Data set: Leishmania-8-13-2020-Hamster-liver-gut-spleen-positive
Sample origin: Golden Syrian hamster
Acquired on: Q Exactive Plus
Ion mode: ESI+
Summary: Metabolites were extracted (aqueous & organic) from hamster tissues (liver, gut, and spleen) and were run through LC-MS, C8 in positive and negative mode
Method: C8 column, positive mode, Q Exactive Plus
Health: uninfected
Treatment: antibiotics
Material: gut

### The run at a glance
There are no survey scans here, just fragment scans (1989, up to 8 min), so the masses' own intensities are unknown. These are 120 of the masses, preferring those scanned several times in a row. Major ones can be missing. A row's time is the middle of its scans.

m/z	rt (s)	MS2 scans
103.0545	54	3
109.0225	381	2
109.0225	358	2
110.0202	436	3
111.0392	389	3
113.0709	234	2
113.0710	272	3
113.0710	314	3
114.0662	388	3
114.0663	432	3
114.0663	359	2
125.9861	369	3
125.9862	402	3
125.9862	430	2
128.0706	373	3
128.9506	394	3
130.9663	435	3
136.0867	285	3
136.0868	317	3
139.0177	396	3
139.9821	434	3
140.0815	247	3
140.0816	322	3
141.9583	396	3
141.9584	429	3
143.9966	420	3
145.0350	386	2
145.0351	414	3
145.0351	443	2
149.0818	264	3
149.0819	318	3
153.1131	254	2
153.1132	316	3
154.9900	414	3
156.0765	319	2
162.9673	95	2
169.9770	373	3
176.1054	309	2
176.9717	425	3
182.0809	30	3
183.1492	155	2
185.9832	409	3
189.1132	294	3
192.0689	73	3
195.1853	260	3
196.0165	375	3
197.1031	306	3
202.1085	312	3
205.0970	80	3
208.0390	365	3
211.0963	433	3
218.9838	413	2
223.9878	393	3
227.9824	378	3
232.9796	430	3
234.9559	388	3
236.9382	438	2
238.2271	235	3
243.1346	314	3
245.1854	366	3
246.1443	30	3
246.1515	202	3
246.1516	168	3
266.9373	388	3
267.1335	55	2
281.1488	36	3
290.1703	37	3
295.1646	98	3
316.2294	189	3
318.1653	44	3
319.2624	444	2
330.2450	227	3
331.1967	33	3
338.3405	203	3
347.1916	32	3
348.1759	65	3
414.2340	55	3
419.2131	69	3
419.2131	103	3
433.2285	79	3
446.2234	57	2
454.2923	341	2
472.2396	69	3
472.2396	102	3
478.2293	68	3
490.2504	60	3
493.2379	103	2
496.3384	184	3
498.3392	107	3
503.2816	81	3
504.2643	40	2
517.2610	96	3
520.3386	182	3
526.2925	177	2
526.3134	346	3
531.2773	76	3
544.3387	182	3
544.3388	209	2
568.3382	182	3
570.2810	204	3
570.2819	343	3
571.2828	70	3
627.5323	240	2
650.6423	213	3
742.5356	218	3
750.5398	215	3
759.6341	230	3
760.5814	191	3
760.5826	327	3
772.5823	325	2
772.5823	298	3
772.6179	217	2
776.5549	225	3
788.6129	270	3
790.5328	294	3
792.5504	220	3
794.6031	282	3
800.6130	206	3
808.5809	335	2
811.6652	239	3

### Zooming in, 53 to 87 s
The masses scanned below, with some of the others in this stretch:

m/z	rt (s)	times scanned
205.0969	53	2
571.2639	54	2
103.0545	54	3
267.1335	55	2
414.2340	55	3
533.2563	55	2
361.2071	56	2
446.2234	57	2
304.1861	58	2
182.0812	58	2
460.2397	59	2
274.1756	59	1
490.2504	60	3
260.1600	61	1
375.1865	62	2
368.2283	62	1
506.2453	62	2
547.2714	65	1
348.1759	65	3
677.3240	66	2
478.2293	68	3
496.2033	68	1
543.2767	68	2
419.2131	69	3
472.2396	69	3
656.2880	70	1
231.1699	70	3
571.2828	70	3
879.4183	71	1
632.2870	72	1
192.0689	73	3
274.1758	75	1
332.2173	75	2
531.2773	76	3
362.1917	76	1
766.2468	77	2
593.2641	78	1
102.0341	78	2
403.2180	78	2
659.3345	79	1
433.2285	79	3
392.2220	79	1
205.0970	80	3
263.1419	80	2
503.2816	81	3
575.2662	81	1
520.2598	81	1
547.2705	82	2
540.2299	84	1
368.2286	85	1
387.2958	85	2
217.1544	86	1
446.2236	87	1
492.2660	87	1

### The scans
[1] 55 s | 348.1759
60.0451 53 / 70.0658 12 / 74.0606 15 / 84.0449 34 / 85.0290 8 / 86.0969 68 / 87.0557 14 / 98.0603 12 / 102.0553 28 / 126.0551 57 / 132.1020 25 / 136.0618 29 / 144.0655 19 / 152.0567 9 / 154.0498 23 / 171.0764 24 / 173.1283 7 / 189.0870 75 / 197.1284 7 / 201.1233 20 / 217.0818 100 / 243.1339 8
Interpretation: Tentatively Ser-Glu-Ile, CCC(C)C(NC(=O)C(CCC(=O)O)NC(=O)C(N)CO)C(=O)O or a related isomer (C14H25N3O7, [M+H]+).
Possible structures for C14H25N3O7 [M+H]+ (probability): 0.12 Ser-Glu-Ile, CCC(C)C(NC(=O)C(CCC(=O)O)NC(=O)C(N)CO)C(=O)O | 0.12 Ser-Glu-Leu, CC(C)CC(NC(=O)C(CCC(=O)O)NC(=O)C(N)CO)C(=O)O | 0.76 other
Peak assignments: 60.0451: C2H6NO+ | 70.0658: C4H8N+ | 74.0606: C3H8NO+ | 84.0449: C4H6NO+ | 85.0290: C4H5O2+ | 86.0969: C5H12N+ | 87.0557: C3H7N2O+ | 98.0603: C5H8NO+ | 102.0553: C4H8NO2+ | 126.0551: C6H8NO2+ | 132.1020: C6H14NO2+ | 144.0655: C6H10NO3+ | 152.0567: C4H10NO5+ | 154.0498: C7H8NO3+ | 171.0764: C7H11N2O3+ | 173.1283: C8H17N2O2+ | 189.0870: C7H13N2O4+ | 197.1284: C10H17N2O2+ | 201.1233: C9H17N2O3+ | 217.0818: C8H13N2O5+ | 243.1339: C11H19N2O4+

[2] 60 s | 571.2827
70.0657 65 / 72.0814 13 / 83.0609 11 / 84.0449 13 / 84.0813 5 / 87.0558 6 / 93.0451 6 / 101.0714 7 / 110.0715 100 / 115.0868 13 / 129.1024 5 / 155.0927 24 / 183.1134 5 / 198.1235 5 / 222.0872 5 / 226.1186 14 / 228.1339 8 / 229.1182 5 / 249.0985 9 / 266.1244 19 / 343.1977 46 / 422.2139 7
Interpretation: By mass alone: 155.0927 C6H11N4O+, 115.0868 C5H11N2O+, 110.0715 C5H8N3+, 101.0714 C4H9N2O+, 93.0451 C5H5N2+, 87.0558 C3H7N2O+, 84.0449 C4H6NO+, 83.0609 C4H7N2+, 72.0814 C4H10N+, 70.0657 C4H8N+. Commonly read as 110.0715 (histidine immonium), 70.0657 (proline immonium), though other structures fit. Candidate ion formulas, none certain: C22H43N4O13+ 0.24. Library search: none.

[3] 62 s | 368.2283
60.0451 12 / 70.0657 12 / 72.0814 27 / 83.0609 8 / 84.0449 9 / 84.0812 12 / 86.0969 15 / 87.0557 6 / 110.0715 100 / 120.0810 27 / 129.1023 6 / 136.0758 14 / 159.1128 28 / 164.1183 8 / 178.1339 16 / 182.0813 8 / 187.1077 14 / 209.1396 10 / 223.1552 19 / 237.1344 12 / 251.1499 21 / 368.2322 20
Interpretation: C17H30N5O4+; most likely C17H29N5O4 as [M+H]+. No structure assigned.
Possible structures for C17H29N5O4 [M+H]+ (probability): 0.12 CC(C)CC(NC(=O)C(NC(=O)C(N)Cc1cnc[nH]1)C(C)C)C(=O)O | 0.09 CCC(C)C(NC(=O)C(NC(=O)C(N)Cc1cnc[nH]1)C(C)C)C(=O)O | 0.79 other
Peak assignments: 60.0451: C2H6NO+ | 70.0657: C4H8N+ | 72.0814: C4H10N+ | 83.0609: C4H7N2+ | 84.0449: C4H6NO+ | 84.0812: C5H10N+ | 86.0969: C5H12N+ | 87.0557: C3H7N2O+ | 110.0715: C5H8N3+ | 120.0810: C8H10N+ | 129.1023: C6H13N2O+ | 136.0758: C8H10NO+ | 159.1128: C7H15N2O2+ | 164.1183: C9H14N3+ | 178.1339: C10H16N3+ | 182.0813: C9H12NO3+ | 187.1077: C8H15N2O3+ | 209.1396: C10H17N4O+ | 223.1552: C11H19N4O+ | 237.1344: C11H17N4O2+ | 251.1499: C12H19N4O2+ | 368.2322: precursor

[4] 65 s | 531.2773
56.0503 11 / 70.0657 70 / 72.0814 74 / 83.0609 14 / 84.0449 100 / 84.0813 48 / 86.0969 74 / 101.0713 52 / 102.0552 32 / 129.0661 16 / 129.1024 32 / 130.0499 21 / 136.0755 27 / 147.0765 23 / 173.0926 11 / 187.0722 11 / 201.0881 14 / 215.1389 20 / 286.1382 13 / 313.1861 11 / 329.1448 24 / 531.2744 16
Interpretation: Ion formula probably C22H39N6O9+. Another ion of the same compound would help confirm this.
Peak assignments: 56.0503: C3H6N+ | 70.0657: C4H8N+ | 72.0814: C4H10N+ | 83.0609: C4H7N2+ | 84.0449: C4H6NO+ | 84.0813: C5H10N+ | 86.0969: C5H12N+ | 101.0713: C4H9N2O+ | 102.0552: C4H8NO2+ | 129.0661: C5H9N2O2+ | 129.1024: C6H13N2O+ | 130.0499: C5H8NO3+ | 136.0755: C8H10NO+ | 147.0765: C5H11N2O3+ | 173.0926: C7H13N2O3+ | 215.1389: C10H19N2O3+ | 313.1861: C13H29O8+ | 329.1448: C13H21N4O6+ | 531.2744: precursor

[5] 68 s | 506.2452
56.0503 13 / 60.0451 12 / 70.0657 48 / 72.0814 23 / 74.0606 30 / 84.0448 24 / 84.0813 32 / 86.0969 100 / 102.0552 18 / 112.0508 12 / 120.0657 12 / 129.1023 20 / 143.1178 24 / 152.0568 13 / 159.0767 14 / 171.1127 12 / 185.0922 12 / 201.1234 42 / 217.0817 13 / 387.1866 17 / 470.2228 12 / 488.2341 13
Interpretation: Ion formula probably C20H36N5O10+.
Peak assignments: 56.0503: C3H6N+ | 60.0451: C2H6NO+ | 70.0657: C4H8N+ | 72.0814: C4H10N+ | 74.0606: C3H8NO+ | 84.0448: C4H6NO+ | 84.0813: C5H10N+ | 86.0969: C5H12N+ | 102.0552: C4H8NO2+ | 112.0508: C4H6N3O+ | 120.0657: C4H10NO3+ | 129.1023: C6H13N2O+ | 143.1178: C7H15N2O+ | 152.0568: C5H6N5O+ | 159.0767: C6H11N2O3+ | 171.1127: C8H15N2O2+ | 185.0922: C8H13N2O3+ | 201.1234: C9H17N2O3+ | 217.0817: C8H13N2O5+ | 488.2341: C20H34N5O9+ (loss of H2O)

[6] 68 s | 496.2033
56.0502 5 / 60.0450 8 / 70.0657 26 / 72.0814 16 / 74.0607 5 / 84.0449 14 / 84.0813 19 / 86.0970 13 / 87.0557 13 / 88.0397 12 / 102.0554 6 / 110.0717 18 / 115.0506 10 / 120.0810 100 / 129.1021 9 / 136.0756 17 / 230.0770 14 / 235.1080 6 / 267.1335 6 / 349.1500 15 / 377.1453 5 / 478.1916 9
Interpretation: By mass alone: 120.0810 C8H10N+, 115.0506 C4H7N2O2+, 102.0554 C4H8NO2+, 88.0397 C3H6NO2+, 87.0557 C3H7N2O+, 86.0970 C5H12N+, 84.0813 C5H10N+, 84.0449 C4H6NO+, 74.0607 C3H8NO+, 72.0814 C4H10N+, 70.0657 C4H8N+, 60.0450 C2H6NO+, 56.0502 C3H6N+. Commonly read as 120.0810 (phenylalanine immonium), 84.0813 (lysine or pipecolate immonium), 70.0657 (proline immonium), though other structures fit. Candidate ion formulas, none certain: C21H30N5O9+ 0.16. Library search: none.

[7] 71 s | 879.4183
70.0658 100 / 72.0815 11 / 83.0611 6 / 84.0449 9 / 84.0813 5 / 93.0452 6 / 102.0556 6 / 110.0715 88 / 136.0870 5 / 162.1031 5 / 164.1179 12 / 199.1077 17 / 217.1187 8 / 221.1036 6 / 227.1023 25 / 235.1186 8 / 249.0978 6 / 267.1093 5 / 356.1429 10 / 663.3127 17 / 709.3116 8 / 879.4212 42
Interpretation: C38H59N10O14+; most likely C38H58N10O14 as [M+H]+. No structure assigned. Class: Polypeptides.
Possible structures for C38H58N10O14 [M+H]+ (probability): 0.22 CC(NC(=O)C(N)C(C)C)C(=O)N1CCCC1C(=O)NC(CCC(=O)O)C(=O)NC(CCC(=O)O)C(=O)NC(Cc1cnc[nH]1)C(=O)N1CCCC1C(=O)NC(C(=O)O)C(C)O | 0.78 other
Peak assignments: 70.0658: C4H8N+ | 72.0815: C4H10N+ | 83.0611: C4H7N2+ | 84.0449: C4H6NO+ | 84.0813: C5H10N+ | 93.0452: C5H5N2+ | 102.0556: C4H8NO2+ | 110.0715: C5H8N3+ | 136.0870: C7H10N3+ | 162.1031: C9H12N3+ | 164.1179: C9H14N3+ | 199.1077: C9H15N2O3+ | 217.1187: C9H17N2O4+ | 227.1023: C10H15N2O4+ | 879.4212: precursor

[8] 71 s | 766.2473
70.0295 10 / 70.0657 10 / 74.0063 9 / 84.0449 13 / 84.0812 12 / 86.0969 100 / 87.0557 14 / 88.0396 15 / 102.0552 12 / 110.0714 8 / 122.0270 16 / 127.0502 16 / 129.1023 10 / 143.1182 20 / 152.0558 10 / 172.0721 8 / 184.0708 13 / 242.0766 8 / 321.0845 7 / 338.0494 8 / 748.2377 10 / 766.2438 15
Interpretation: C27H44N9O13S2+; most likely C27H43N9O13S2 as [M+H]+. No structure assigned.
Peak assignments: 70.0295: C3H4NO+ | 70.0657: C4H8N+ | 74.0063: C2H4NS+ | 84.0449: C4H6NO+ | 84.0812: C5H10N+ | 86.0969: C5H12N+ | 87.0557: C3H7N2O+ | 88.0396: C3H6NO2+ | 102.0552: C4H8NO2+ | 110.0714: C5H8N3+ | 122.0270: C3H8NO2S+ | 127.0502: C5H7N2O2+ | 129.1023: C6H13N2O+ | 143.1182: C7H15N2O+ | 172.0721: C6H10N3O3+ | 748.2377: C27H42N9O12S2+ (loss of H2O) | 766.2438: precursor

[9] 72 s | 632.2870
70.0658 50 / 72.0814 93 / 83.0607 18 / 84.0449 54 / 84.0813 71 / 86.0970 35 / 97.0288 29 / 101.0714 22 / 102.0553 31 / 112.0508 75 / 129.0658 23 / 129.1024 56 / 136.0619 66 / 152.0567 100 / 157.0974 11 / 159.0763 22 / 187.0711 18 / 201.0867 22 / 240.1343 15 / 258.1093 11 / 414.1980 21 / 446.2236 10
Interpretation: By mass alone: 159.0763 C6H11N2O3+, 129.0658 C5H9N2O2+, 112.0508 C4H6N3O+, 102.0553 C4H8NO2+, 101.0714 C4H9N2O+, 97.0288 C5H5O2+, 86.0970 C5H12N+, 84.0813 C5H10N+, 84.0449 C4H6NO+, 83.0607 C4H7N2+, 72.0814 C4H10N+, 70.0658 C4H8N+. Commonly read as 86.0970 (leucine or isoleucine immonium), 84.0813 (lysine or pipecolate immonium), 84.0449 (glutamate or glutamine fragment), though other structures fit. No confident formula. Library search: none.

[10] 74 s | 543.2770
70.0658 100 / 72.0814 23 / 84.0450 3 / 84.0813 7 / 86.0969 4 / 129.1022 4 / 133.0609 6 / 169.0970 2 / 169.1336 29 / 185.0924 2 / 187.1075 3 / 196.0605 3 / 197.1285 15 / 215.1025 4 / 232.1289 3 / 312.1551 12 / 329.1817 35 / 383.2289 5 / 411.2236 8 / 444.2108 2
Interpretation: C23H39N6O9+; most likely C23H38N6O9 as [M+H]+. No structure assigned. Class: Polypeptides.
Possible structures for C23H38N6O9 [M+H]+ (probability): 0.20 CC(C)C(N)C(=O)NC(CC(=O)O)C(=O)N1CCCC1C(=O)NC(C(=O)NC(CC(N)=O)C(=O)O)C(C)C (in silico) | 0.80 other
Peak assignments: 70.0658: C4H8N+ | 72.0814: C4H10N+ | 84.0813: C5H10N+ | 86.0969: C5H12N+ | 129.1022: C6H13N2O+ | 133.0609: C4H9N2O3+ | 169.1336: C9H17N2O+ | 197.1285: C10H17N2O2+ | 411.2236: C19H31N4O6+

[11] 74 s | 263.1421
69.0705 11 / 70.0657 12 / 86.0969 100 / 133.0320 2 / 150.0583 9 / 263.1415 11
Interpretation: C11H23N2O3S+; most likely C11H22N2O3S as [M+H]+. No structure assigned. Class: Carboxylic acids and derivatives.
Possible structures for C11H22N2O3S [M+H]+ (probability): 0.17 Leu-met, CSCCC(NC(=O)C(N)CC(C)C)C(=O)O | 0.07 H-Ile-Met-OH, CCC(C)C(N)C(=O)NC(CCSC)C(=O)O | 0.76 other
Peak assignments: 69.0705: C5H9+ | 70.0657: C4H8N+ | 86.0969: C5H12N+ | 150.0583: C5H12NO2S+ | 263.1415: precursor

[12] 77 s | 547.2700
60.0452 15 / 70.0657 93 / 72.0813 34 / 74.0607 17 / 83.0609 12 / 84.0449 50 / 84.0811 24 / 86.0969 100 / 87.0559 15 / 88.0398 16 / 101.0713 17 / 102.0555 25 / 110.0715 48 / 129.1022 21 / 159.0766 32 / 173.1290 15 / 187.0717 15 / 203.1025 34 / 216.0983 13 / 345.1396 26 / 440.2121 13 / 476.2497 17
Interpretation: Ion formula probably C22H39N6O10+.
Peak assignments: 60.0452: C2H6NO+ | 70.0657: C4H8N+ | 72.0813: C4H10N+ | 74.0607: C3H8NO+ | 83.0609: C4H7N2+ | 84.0449: C4H6NO+ | 84.0811: C5H10N+ | 86.0969: C5H12N+ | 87.0559: C3H7N2O+ | 88.0398: C3H6NO2+ | 101.0713: C4H9N2O+ | 102.0555: C4H8NO2+ | 110.0715: C5H8N3+ | 129.1022: C6H13N2O+ | 159.0766: C6H11N2O3+ | 173.1290: C8H17N2O2+ | 187.0717: C7H11N2O4+ | 203.1025: C8H15N2O4+ | 216.0983: C8H14N3O4+ | 345.1396: C13H21N4O7+

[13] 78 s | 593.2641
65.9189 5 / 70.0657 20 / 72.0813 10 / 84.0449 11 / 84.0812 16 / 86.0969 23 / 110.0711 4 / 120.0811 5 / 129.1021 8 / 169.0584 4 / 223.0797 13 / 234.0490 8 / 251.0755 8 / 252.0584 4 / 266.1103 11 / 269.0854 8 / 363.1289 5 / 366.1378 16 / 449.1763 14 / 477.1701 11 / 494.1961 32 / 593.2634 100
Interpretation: By mass alone: 120.0811 C8H10N+, 110.0711 C5H8N3+, 86.0969 C5H12N+, 84.0812 C5H10N+, 84.0449 C4H6NO+, 72.0813 C4H10N+, 70.0657 C4H8N+. Commonly read as 86.0969 (leucine or isoleucine immonium), 84.0812 (lysine or pipecolate immonium), 84.0449 (glutamate or glutamine fragment), though other structures fit. No confident formula. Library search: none.

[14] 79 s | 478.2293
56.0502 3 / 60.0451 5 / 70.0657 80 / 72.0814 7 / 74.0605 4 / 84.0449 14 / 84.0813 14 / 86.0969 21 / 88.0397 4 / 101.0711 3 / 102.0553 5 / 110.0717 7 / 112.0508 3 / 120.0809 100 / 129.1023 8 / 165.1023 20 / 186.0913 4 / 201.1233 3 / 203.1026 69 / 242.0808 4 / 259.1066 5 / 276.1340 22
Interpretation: C22H32N5O7+; most likely C22H31N5O7 as [M+H]+. No structure assigned.
Possible structures for C22H31N5O7 [M+H]+ (probability): 0.21 NC(=O)CCC(NC(=O)C(N)Cc1ccccc1)C(=O)N1CCCC1C(=O)NC(CO)C(=O)O (in silico) | 0.79 other
Peak assignments: 60.0451: C2H6NO+ | 70.0657: C4H8N+ | 72.0814: C4H10N+ | 84.0449: C4H6NO+ | 84.0813: C5H10N+ | 86.0969: C5H12N+ | 102.0553: C4H8NO2+ | 110.0717: C5H8N3+ | 120.0809: C8H10N+ | 129.1023: C6H13N2O+ | 165.1023: C9H13N2O+ | 186.0913: C12H12NO+ | 203.1026: C8H15N2O4+ | 276.1340: C14H18N3O3+

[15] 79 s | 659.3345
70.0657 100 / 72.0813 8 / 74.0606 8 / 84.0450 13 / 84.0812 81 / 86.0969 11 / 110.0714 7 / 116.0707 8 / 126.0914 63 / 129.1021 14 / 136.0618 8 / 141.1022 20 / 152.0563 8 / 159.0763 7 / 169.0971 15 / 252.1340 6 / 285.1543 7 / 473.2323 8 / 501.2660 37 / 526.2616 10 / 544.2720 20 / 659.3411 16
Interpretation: Ion formula probably C27H47N8O11+. The call may need more than this one scan.
Peak assignments: 70.0657: C4H8N+ | 72.0813: C4H10N+ | 74.0606: C3H8NO+ | 84.0450: C4H6NO+ | 84.0812: C5H10N+ | 86.0969: C5H12N+ | 110.0714: C5H8N3+ | 116.0707: C5H10NO2+ | 126.0914: C7H12NO+ | 129.1021: C6H13N2O+ | 141.1022: C7H13N2O+ | 159.0763: C6H11N2O3+ | 169.0971: C8H13N2O2+ | 285.1543: C11H25O8+ | 526.2616: C22H36N7O8+ | 544.2720: C22H38N7O9+ | 659.3411: precursor

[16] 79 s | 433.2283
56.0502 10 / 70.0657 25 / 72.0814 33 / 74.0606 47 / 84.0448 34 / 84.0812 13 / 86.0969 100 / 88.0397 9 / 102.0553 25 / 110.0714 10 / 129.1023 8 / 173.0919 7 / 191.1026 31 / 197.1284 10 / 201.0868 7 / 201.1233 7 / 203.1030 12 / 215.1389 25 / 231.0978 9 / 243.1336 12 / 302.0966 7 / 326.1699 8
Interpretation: C18H33N4O8+; most likely C18H32N4O8 as [M+H]+. No structure assigned. Class: Polypeptides.
Peak assignments: 56.0502: C3H6N+ | 70.0657: C4H8N+ | 72.0814: C4H10N+ | 74.0606: C3H8NO+ | 84.0448: C4H6NO+ | 84.0812: C5H10N+ | 86.0969: C5H12N+ | 88.0397: C3H6NO2+ | 102.0553: C4H8NO2+ | 110.0714: C5H8N3+ | 129.1023: C6H13N2O+ | 173.0919: C7H13N2O3+ | 191.1026: C7H15N2O4+ | 197.1284: C10H17N2O2+ | 201.0868: C8H13N2O4+ | 201.1233: C9H17N2O3+ | 203.1030: C8H15N2O4+ | 215.1389: C10H19N2O3+ | 231.0978: C9H15N2O5+ | 243.1336: C11H19N2O4+

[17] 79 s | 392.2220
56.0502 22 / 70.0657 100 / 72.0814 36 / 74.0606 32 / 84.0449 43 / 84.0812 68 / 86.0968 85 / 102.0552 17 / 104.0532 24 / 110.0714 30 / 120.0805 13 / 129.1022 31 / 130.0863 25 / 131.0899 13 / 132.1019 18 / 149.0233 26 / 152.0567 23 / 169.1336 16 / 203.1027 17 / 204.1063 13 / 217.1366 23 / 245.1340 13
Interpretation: By mass alone: 120.0805 C8H10N+, 110.0714 C5H8N3+, 102.0552 C4H8NO2+, 86.0968 C5H12N+, 84.0812 C5H10N+, 84.0449 C4H6NO+, 74.0606 C3H8NO+, 72.0814 C4H10N+, 70.0657 C4H8N+, 56.0502 C3H6N+. Commonly read as 110.0714 (histidine immonium), 86.0968 (leucine or isoleucine immonium), 84.0812 (lysine or pipecolate immonium), though other structures fit. No confident formula. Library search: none.

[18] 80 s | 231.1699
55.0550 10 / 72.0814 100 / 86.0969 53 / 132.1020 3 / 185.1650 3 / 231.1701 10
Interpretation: Neutral formula C11H22N2O3 ([M+H]+); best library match ValylIsoleucine, SMILES CCC(C)C(NC(=O)C(N)C(C)C)C(=O)O. Stereochemistry is not determined. Compound class: Carboxylic acids and derivatives.
Peak assignments: 55.0550: C4H7+ | 72.0814: C4H10N+ | 86.0969: C5H12N+ | 132.1020: C6H14NO2+ (loss of C5H9NO) | 185.1650: C10H21N2O+ (loss of CH2O2) | 231.1701: precursor

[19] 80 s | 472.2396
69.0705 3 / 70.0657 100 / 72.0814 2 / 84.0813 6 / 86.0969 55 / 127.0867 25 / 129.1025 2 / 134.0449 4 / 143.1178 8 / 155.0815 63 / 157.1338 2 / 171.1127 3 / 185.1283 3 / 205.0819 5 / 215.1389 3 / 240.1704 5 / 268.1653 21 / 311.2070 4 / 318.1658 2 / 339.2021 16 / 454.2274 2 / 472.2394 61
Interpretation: C20H34N5O8+; most likely C20H33N5O8 as [M+H]+. No structure assigned. Class: Polypeptides.
Peak assignments: 70.0657: C4H8N+ | 84.0813: C5H10N+ | 86.0969: C5H12N+ | 127.0867: C6H11N2O+ | 143.1178: C7H15N2O+ | 155.0815: C7H11N2O2+ | 205.0819: C7H13N2O5+ | 240.1704: C12H22N3O2+ | 268.1653: C13H22N3O3+ | 472.2394: precursor

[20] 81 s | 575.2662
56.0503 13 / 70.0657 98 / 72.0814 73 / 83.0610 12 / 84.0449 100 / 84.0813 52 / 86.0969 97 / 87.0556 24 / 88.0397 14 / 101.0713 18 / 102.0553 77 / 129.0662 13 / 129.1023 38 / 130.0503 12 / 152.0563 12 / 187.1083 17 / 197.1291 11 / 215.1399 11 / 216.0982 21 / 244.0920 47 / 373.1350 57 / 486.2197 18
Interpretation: By mass alone: 130.0503 C5H8NO3+, 129.0662 C5H9N2O2+, 102.0553 C4H8NO2+, 101.0713 C4H9N2O+, 88.0397 C3H6NO2+, 87.0556 C3H7N2O+, 86.0969 C5H12N+, 84.0813 C5H10N+, 84.0449 C4H6NO+, 83.0610 C4H7N2+, 72.0814 C4H10N+, 70.0657 C4H8N+, 56.0503 C3H6N+. Commonly read as 86.0969 (leucine or isoleucine immonium), 84.0813 (lysine or pipecolate immonium), 84.0449 (glutamate or glutamine fragment), though other structures fit. Candidate ion formulas, none certain: C22H43N2O15+ 0.26. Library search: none.

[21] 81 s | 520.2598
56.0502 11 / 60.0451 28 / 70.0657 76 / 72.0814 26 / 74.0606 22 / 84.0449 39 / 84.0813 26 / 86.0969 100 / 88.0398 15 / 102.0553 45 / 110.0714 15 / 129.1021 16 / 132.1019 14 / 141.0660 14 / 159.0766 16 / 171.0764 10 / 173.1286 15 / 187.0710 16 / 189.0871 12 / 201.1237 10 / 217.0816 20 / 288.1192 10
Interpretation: By mass alone: 171.0764 C7H11N2O3+, 159.0766 C6H11N2O3+, 141.0660 C6H9N2O2+, 110.0714 C5H8N3+, 102.0553 C4H8NO2+, 88.0398 C3H6NO2+, 86.0969 C5H12N+, 84.0813 C5H10N+, 84.0449 C4H6NO+, 74.0606 C3H8NO+, 72.0814 C4H10N+, 70.0657 C4H8N+, 60.0451 C2H6NO+, 56.0502 C3H6N+. Commonly read as 110.0714 (histidine immonium), 86.0969 (leucine or isoleucine immonium), 84.0813 (lysine or pipecolate immonium), though other structures fit. Candidate ion formulas, none certain: C21H38N5O10+ 0.29. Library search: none.

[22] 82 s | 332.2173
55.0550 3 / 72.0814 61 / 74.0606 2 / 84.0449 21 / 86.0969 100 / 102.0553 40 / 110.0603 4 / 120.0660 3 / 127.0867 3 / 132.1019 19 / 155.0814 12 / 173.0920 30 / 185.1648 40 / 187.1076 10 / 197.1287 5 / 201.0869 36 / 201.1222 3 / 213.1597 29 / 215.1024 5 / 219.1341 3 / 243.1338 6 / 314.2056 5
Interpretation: C15H30N3O5+; most likely C15H29N3O5 as [M+H]+. No structure assigned. Class: Polypeptides.
Possible structures for C15H29N3O5 [M+H]+ (probability): 0.09 Ile-Ile-Ser, CCC(C)C(N)C(=O)NC(C(=O)NC(CO)C(=O)O)C(C)CC | 0.08 Ile-Leu-Ser, CCC(C)C(N)C(=O)NC(CC(C)C)C(=O)NC(CO)C(=O)O | 0.07 Leu-Ile-Ser, CCC(C)C(NC(=O)C(N)CC(C)C)C(=O)NC(CO)C(=O)O | 0.05 Leu-Leu-Ser, CC(C)CC(N)C(=O)NC(CC(C)C)C(=O)NC(CO)C(=O)O | 0.71 other
Peak assignments: 72.0814: C4H10N+ | 84.0449: C4H6NO+ | 86.0969: C5H12N+ | 102.0553: C4H8NO2+ | 132.1019: C6H14NO2+ | 155.0814: C7H11N2O2+ | 173.0920: C7H13N2O3+ | 185.1648: C10H21N2O+ | 187.1076: C8H15N2O3+ | 197.1287: C10H17N2O2+ | 201.0869: C8H13N2O4+ | 213.1597: C11H21N2O2+ | 215.1024: C9H15N2O4+ | 243.1338: C11H19N2O4+ (loss of C4H11NO)

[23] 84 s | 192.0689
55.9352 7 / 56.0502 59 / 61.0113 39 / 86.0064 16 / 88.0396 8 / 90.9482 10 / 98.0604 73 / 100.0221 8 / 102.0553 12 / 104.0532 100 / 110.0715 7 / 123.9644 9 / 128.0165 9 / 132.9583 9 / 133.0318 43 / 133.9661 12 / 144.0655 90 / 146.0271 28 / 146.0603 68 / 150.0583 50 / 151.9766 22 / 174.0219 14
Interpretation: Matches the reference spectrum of N-acetyl-dl-methionine. Formula C7H13NO3S, ion [M+H]+, structure S(C)CCC(NC(C)=O)C(=O)O. Compound class: Carboxylic acids and derivatives.
Peak assignments: 56.0502: C3H6N+ | 61.0113: C2H5S+ | 86.0064: C3H4NS+ | 88.0396: C3H6NO2+ | 98.0604: C5H8NO+ (loss of C2H6O2S) | 100.0221: C4H6NS+ (loss of C3H8O3) | 102.0553: C4H8NO2+ (loss of C3H6OS) | 104.0532: C4H10NS+ (loss of C3H4O3) | 128.0165: C5H6NOS+ | 133.0318: C5H9O2S+ from *C(CCSC)C(=O)O | 144.0655: C6H10NO3+ (loss of CH4S) | 146.0271: C5H8NO2S+ (loss of C2H6O) | 150.0583: C5H12NO2S+ (loss of C2H2O)

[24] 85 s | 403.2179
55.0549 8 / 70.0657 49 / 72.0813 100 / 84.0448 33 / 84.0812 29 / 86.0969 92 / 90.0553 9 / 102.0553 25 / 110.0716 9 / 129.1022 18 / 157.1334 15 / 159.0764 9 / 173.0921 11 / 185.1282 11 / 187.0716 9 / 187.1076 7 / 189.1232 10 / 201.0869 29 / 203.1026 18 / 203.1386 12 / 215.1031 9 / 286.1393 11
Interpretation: C17H31N4O7+; most likely C17H30N4O7 as [M+H]+. No structure assigned. Class: Polypeptides.
Peak assignments: 55.0549: C4H7+ | 70.0657: C4H8N+ | 72.0813: C4H10N+ | 84.0448: C4H6NO+ | 84.0812: C5H10N+ | 86.0969: C5H12N+ | 90.0553: C3H8NO2+ | 102.0553: C4H8NO2+ | 110.0716: C5H8N3+ | 129.1022: C6H13N2O+ | 157.1334: C8H17N2O+ | 159.0764: C6H11N2O3+ | 173.0921: C7H13N2O3+ | 185.1282: C9H17N2O2+ | 187.0716: C7H11N2O4+ | 187.1076: C8H15N2O3+ | 189.1232: C8H17N2O3+ | 201.0869: C8H13N2O4+ | 203.1026: C8H15N2O4+ | 203.1386: C9H19N2O3+ | 215.1031: C9H15N2O4+ | 286.1393: C12H20N3O5+

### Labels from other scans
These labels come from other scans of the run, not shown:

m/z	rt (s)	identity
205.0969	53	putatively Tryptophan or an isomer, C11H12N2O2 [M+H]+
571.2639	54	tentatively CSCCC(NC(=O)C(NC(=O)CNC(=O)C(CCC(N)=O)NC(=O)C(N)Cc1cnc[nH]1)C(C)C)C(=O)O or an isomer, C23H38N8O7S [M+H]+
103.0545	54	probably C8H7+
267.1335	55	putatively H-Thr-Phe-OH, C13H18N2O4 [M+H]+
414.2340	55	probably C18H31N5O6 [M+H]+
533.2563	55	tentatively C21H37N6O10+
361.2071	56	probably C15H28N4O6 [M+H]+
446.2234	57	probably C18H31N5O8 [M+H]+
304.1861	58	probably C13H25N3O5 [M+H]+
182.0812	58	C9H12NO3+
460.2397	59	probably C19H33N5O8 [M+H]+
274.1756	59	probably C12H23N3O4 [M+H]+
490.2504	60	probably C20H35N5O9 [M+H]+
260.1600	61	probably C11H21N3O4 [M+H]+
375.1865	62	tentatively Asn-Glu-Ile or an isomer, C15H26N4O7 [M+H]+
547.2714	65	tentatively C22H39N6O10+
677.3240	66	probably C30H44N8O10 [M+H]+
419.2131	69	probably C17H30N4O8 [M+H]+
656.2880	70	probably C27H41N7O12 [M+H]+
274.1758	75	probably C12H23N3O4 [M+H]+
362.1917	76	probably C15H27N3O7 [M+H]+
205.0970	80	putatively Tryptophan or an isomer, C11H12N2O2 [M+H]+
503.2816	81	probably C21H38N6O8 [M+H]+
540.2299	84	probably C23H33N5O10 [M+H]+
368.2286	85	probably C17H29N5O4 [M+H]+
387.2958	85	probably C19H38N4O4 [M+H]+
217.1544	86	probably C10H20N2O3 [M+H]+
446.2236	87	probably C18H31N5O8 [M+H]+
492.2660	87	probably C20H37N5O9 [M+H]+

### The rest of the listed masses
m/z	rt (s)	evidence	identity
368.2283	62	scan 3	probably C17H29N5O4 [M+H]+
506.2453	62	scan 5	tentatively C20H36N5O10+
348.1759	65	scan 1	tentatively Ser-Glu-Ile or an isomer, C14H25N3O7 [M+H]+
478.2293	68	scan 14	probably C22H31N5O7 [M+H]+
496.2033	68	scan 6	no label
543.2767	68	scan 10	probably C23H38N6O9 [M+H]+
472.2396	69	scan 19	probably C20H33N5O8 [M+H]+
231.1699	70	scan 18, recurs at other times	putatively ValylIsoleucine or an isomer, C11H22N2O3 [M+H]+ (perhaps background, or a peak's tail)
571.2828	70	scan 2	no label
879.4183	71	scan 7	probably C38H58N10O14 [M+H]+
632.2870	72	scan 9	no label
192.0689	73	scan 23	putatively N-acetyl-dl-methionine, C7H13NO3S [M+H]+
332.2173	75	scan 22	probably C15H29N3O5 [M+H]+
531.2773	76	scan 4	tentatively C22H39N6O9+
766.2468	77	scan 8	probably C27H43N9O13S2 [M+H]+
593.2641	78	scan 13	no label
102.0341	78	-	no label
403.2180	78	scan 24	probably C17H30N4O7 [M+H]+
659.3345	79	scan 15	tentatively C27H47N8O11+
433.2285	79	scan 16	probably C18H32N4O8 [M+H]+
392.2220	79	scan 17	no label
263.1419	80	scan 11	probably C11H22N2O3S [M+H]+
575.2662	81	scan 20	no label
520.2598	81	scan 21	no label
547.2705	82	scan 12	tentatively C22H39N6O10+